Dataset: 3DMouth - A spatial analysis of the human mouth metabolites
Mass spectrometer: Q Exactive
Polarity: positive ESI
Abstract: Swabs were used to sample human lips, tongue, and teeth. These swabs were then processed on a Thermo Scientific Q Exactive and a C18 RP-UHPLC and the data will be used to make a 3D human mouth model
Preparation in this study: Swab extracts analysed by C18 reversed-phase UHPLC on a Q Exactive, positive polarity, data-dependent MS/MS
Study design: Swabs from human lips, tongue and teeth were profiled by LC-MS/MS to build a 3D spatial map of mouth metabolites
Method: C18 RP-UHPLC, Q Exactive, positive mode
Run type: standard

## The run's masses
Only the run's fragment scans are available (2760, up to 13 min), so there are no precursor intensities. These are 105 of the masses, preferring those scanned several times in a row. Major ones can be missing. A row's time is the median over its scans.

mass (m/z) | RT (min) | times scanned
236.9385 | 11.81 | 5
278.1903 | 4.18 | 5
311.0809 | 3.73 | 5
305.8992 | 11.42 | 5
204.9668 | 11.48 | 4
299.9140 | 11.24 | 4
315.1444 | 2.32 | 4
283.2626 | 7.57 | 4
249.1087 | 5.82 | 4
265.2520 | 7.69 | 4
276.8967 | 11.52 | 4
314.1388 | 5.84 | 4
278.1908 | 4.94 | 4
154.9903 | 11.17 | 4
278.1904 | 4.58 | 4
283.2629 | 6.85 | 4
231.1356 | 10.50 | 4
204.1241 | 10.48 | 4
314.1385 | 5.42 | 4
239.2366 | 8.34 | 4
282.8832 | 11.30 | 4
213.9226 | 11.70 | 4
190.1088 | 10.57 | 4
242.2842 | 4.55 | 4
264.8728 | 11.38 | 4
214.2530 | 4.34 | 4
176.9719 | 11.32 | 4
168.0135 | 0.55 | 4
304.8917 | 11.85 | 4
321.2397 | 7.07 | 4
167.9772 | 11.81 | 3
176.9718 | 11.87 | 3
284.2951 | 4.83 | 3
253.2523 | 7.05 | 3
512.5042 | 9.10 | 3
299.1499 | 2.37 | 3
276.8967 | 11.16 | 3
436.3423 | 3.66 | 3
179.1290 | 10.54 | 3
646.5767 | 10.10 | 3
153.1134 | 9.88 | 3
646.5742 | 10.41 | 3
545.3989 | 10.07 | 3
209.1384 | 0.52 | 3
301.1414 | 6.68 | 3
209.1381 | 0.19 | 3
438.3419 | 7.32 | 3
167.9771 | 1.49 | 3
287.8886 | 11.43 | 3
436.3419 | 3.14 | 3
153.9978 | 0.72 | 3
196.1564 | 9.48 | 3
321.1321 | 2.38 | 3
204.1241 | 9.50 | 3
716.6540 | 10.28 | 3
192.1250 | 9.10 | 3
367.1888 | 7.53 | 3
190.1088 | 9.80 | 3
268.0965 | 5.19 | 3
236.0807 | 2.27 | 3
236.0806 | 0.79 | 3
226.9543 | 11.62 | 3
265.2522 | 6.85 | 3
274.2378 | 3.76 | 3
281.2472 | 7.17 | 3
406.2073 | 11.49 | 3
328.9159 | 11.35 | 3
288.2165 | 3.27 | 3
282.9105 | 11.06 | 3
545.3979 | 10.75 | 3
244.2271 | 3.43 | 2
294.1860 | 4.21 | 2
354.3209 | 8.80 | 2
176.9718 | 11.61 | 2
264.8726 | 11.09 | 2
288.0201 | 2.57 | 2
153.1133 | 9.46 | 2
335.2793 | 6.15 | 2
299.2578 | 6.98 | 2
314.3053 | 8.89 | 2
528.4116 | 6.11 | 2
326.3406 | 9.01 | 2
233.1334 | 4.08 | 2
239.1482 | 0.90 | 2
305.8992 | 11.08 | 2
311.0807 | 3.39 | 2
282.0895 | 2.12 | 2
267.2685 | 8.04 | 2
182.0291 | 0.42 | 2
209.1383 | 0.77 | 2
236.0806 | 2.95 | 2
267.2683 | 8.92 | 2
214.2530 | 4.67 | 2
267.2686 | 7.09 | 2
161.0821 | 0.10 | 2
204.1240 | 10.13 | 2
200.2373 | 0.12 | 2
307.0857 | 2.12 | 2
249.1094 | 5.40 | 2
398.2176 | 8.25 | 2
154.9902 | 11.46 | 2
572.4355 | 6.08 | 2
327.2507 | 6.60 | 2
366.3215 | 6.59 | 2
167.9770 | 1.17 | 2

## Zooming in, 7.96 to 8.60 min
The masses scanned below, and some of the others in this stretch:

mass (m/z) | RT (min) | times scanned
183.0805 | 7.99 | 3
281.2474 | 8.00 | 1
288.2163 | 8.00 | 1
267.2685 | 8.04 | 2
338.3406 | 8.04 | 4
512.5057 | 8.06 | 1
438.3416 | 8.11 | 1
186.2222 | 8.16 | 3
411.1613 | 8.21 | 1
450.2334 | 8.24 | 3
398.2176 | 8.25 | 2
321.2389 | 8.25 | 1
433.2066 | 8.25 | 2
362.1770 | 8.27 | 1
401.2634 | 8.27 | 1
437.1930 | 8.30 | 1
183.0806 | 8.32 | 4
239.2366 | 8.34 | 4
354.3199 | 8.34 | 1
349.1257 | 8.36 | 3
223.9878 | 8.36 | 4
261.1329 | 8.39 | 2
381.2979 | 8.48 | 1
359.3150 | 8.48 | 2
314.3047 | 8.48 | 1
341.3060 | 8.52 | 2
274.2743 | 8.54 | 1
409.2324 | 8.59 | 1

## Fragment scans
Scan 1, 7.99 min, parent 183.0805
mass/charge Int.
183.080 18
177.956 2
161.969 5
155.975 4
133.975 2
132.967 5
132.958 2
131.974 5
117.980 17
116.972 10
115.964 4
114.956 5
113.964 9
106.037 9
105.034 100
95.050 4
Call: [M+H]+ of C13H10O, probably Benzophenone, O=C(c1ccccc1)c1ccccc1. Likely class: Benzene and substituted derivatives.
Structure candidates for C13H10O [M+H]+, most likely first:
Benzophenone, O=C(c1ccccc1)c1ccccc1: 0.78
not listed: 0.22

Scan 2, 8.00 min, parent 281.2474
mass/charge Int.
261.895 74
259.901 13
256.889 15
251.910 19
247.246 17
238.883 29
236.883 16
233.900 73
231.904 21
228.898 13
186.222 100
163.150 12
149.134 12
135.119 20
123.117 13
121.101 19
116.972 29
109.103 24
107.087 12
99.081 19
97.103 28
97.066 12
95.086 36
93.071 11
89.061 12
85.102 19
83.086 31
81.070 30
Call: Ion formula C18H33O2+; adduct and structure open. A better scan would help confirm this. Some main peaks are unassigned, so the spectrum may be mixed.

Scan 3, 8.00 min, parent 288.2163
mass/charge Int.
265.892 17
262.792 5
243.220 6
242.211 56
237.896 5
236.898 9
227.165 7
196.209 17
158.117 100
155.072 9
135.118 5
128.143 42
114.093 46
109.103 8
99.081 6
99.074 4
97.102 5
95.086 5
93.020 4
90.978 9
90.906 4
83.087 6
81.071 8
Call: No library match. Ranked ion formulas (unconfirmed): C15H30NO4+, score 0.85. The first would be C15H29NO4 as [M+H]+. Mass differences fit CH2O2 to 242.211. Fragments with one fitting formula: 128.143 C8H18N+, 109.103 C8H13+, 83.087 C6H11+, 81.071 C6H9+.

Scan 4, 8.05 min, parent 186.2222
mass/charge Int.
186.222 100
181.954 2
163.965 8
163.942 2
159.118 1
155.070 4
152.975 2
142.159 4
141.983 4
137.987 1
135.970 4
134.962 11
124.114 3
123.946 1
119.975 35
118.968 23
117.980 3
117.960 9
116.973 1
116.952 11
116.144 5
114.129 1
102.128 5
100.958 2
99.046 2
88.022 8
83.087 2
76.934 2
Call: Tentative composition C12H28N+. A better scan would help confirm this.

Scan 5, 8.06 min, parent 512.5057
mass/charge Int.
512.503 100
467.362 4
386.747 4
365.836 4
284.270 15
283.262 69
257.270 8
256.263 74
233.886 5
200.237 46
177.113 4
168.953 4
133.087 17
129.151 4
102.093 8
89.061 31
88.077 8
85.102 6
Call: Tentative composition C32H66NO3+.

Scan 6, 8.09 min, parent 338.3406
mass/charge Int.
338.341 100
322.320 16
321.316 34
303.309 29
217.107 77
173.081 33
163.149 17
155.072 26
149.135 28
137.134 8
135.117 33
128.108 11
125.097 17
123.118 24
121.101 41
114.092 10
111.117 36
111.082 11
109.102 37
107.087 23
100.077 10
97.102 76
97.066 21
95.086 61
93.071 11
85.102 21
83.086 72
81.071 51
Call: Ion formula C22H44NO+; adduct and structure open.

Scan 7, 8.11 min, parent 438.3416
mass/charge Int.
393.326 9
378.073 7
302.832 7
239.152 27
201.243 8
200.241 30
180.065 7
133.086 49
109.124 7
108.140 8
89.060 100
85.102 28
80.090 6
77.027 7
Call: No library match. Ranked ion formulas (unconfirmed): C22H48NO7+, score 0.22. Fragments with one fitting formula: 89.060 C4H9O2+, 85.102 C6H13+. Commonly read as 89.060 (polyethylene glycol unit), though other structures fit.

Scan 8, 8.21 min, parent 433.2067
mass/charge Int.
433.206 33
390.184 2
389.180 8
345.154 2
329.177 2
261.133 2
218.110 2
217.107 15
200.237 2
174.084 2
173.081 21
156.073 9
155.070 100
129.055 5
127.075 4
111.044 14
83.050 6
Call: [M+H]+ of C20H32O10; best candidate, uncertain: 1,4,7,14,17,20-hexaoxacyclohexacosane-8,13,21,26-tetrone, O=C1CCCCC(=O)OCCOCCOC(=O)CCCCC(=O)OCCOCCO1.
Structure candidates for C20H32O10 [M+H]+, most likely first:
1,4,7,14,17,20-hexaoxacyclohexacosane-8,13,21,26-tetrone, O=C1CCCCC(=O)OCCOCCOC(=O)CCCCC(=O)OCCOCCO1: 0.67
not listed: 0.33

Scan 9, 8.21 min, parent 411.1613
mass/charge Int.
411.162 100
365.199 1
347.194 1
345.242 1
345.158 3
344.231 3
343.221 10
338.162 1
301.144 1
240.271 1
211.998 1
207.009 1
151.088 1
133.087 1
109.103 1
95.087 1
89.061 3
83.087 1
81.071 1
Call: Ion formula C18H28NaO9+; adduct and structure open. Another ion of the same compound would help confirm this.

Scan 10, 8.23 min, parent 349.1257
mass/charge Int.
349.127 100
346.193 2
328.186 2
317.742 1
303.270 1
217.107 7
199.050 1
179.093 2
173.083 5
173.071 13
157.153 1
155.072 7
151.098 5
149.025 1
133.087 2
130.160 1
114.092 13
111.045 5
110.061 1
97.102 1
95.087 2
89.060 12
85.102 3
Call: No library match. Ranked ion formulas (unconfirmed): C13H21N2O9+, score 0.29. Fragments with one fitting formula: 130.160 C8H20N+, 97.102 C7H13+, 95.087 C7H11+, 89.060 C4H9O2+, 85.102 C6H13+. Commonly read as 89.060 (polyethylene glycol unit), though other structures fit.

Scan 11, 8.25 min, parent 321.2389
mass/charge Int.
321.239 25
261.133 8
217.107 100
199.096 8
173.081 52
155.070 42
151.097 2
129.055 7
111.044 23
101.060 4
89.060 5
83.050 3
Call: Tentative composition C18H34NaO3+. A better scan would help confirm this. Some main peaks are unassigned, so the spectrum may be mixed.

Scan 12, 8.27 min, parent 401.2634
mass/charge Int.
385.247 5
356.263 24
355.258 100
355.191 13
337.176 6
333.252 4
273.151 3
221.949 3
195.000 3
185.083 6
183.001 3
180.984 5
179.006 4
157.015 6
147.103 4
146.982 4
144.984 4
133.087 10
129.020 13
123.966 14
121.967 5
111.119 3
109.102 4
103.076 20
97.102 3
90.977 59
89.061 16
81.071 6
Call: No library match. Formula: undetermined. Mass differences fit CH2O2 to 355.258. Fragments with one fitting formula: 89.061 C4H9O2+, 81.071 C6H9+. Commonly read as 89.061 (polyethylene glycol unit), though other structures fit.

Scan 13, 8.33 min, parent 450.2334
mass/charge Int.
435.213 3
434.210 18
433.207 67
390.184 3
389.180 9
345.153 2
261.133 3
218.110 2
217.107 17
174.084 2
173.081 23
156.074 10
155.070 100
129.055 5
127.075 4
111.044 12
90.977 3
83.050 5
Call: [M+NH4]+ of C20H32O10, probably 1,4,7,14,17,20-hexaoxacyclohexacosane-8,13,21,26-tetrone, O=C1CCCCC(=O)OCCOCCOC(=O)CCCCC(=O)OCCOCCO1. Likely class: Carboxylic acids and derivatives.
Structure candidates for C20H32O10 [M+NH4]+, most likely first:
1,4,7,14,17,20-hexaoxacyclohexacosane-8,13,21,26-tetrone, O=C1CCCCC(=O)OCCOCCOC(=O)CCCCC(=O)OCCOCCO1: 0.74
not listed: 0.26

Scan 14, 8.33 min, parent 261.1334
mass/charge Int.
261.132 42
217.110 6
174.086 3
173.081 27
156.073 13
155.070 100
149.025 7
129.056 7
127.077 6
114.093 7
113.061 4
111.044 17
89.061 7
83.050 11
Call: Reads as magnesium adduct ion (MgC12H19N3O2+).

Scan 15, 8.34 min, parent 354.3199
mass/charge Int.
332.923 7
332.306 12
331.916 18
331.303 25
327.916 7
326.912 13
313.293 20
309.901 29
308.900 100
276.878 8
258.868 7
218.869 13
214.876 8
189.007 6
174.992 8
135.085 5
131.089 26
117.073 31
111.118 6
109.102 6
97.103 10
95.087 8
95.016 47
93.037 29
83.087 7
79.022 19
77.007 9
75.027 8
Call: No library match. Formula: undetermined. Fragments with one fitting formula: 111.118 C8H15+, 109.102 C8H13+, 97.103 C7H13+, 95.087 C7H11+, 83.087 C6H11+.

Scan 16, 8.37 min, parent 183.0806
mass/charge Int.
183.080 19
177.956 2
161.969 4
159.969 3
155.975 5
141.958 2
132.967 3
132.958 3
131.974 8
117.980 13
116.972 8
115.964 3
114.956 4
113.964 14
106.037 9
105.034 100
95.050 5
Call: [M+H]+ of C13H10O, probably Benzophenone, O=C(c1ccccc1)c1ccccc1. Likely class: Benzene and substituted derivatives.
Structure candidates for C13H10O [M+H]+, most likely first:
Benzophenone, O=C(c1ccccc1)c1ccccc1: 0.78
not listed: 0.22

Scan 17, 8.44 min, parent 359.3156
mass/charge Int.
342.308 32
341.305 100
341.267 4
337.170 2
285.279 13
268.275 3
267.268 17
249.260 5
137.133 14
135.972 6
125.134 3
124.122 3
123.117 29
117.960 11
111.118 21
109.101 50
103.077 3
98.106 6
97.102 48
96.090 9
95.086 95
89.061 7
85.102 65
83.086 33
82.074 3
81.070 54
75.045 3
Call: C21H42O4, [M+H]+: MG 18:0 or an isomer (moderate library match). Branching and the place of the chain on the backbone are not determined. Belongs to monoacylglycerol.

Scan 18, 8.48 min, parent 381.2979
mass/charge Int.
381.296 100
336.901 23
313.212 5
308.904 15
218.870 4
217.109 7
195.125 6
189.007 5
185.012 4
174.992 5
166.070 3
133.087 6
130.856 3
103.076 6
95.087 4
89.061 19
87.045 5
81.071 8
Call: Appears at about the same time as scan 17, and the two masses fit one molecule, C21H42O4, as [M+H]+ there and [M+Na]+ here. That would make the ion C21H42NaO4+.

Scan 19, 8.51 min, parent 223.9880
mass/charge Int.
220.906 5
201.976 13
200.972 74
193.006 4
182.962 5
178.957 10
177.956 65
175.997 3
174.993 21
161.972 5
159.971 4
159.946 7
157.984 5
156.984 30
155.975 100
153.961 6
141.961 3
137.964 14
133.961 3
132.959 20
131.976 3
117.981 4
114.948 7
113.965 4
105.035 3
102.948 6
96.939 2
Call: Reads as inorganic or metal-containing ion.

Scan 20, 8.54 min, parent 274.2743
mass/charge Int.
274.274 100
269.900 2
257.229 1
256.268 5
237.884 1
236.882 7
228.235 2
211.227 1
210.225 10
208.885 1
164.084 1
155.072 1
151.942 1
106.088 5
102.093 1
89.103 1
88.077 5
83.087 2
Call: Ion formula C16H36NO2+; adduct and structure open. A better scan would help confirm this.

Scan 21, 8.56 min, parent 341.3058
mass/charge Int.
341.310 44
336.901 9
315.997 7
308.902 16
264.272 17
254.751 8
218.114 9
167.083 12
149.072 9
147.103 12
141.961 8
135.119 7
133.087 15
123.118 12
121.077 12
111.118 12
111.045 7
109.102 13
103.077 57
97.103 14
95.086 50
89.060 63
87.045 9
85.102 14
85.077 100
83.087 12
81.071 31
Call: Elutes with scan 17, and together they fit one molecule, C21H42O4, as [M+H]+ there and [M+H-H2O]+ here. So this ion is probably C21H41O3+.

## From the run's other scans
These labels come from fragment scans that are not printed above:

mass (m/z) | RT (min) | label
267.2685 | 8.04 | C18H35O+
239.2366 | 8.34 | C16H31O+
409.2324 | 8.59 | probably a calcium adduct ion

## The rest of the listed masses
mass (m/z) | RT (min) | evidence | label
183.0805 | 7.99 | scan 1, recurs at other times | likely Benzophenone, C13H10O [M+H]+, usually a lab contaminant (perhaps background, or a peak's tail)
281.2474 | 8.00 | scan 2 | probably C18H33O2+ (the spectrum may be mixed)
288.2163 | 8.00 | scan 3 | not assigned
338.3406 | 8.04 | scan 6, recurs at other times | C22H44NO+ (perhaps background, or a peak's tail)
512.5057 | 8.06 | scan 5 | tentatively C32H66NO3+
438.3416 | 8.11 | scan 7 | not assigned
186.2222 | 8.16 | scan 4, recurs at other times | tentatively C12H28N+ (perhaps background, or a peak's tail)
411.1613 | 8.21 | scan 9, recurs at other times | probably C18H28NaO9+ (perhaps background, or a peak's tail)
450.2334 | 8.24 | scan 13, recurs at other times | likely 1,4,7,14,17,20-hexaoxacyclohexacosane-8,13,21,26-tetrone, C20H32O10 [M+NH4]+, usually a lab contaminant (perhaps background, or a peak's tail)
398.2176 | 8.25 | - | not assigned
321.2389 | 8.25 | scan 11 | tentatively C18H34NaO3+ (the spectrum may be mixed)
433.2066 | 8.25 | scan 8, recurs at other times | tentatively 1,4,7,14,17,20-hexaoxacyclohexacosane-8,13,21,26-tetrone, C20H32O10 [M+H]+, usually a lab contaminant (perhaps background, or a peak's tail)
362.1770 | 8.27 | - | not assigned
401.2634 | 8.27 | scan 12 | not assigned
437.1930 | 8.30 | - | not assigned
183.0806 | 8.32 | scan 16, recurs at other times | likely Benzophenone, C13H10O [M+H]+, usually a lab contaminant (perhaps background, or a peak's tail)
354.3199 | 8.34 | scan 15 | not assigned
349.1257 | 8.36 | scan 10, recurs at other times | not assigned (perhaps background, or a peak's tail)
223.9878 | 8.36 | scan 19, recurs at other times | probably an inorganic or metal-containing ion (perhaps background, or a peak's tail)
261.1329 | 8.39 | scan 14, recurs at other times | probably a magnesium adduct ion (perhaps background, or a peak's tail)
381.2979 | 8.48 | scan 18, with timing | probably [M+Na]+ of the molecule that gives 359.3150 (tentatively MG 18:0 or an isomer)
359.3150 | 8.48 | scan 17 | tentatively MG 18:0 or an isomer, C21H42O4 [M+H]+
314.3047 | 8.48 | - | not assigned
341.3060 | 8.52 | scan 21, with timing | probably [M+H-H2O]+ of the molecule that gives 359.3150 (tentatively MG 18:0 or an isomer)
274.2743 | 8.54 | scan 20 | probably C16H36NO2+

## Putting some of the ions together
- At 8.48 min, 3 masses probably come from one molecule, tentatively MG 18:0 or an isomer (C21H42O4): 359.3150 [M+H]+, 381.2979 [M+Na]+ and 341.3060 [M+H-H2O]+.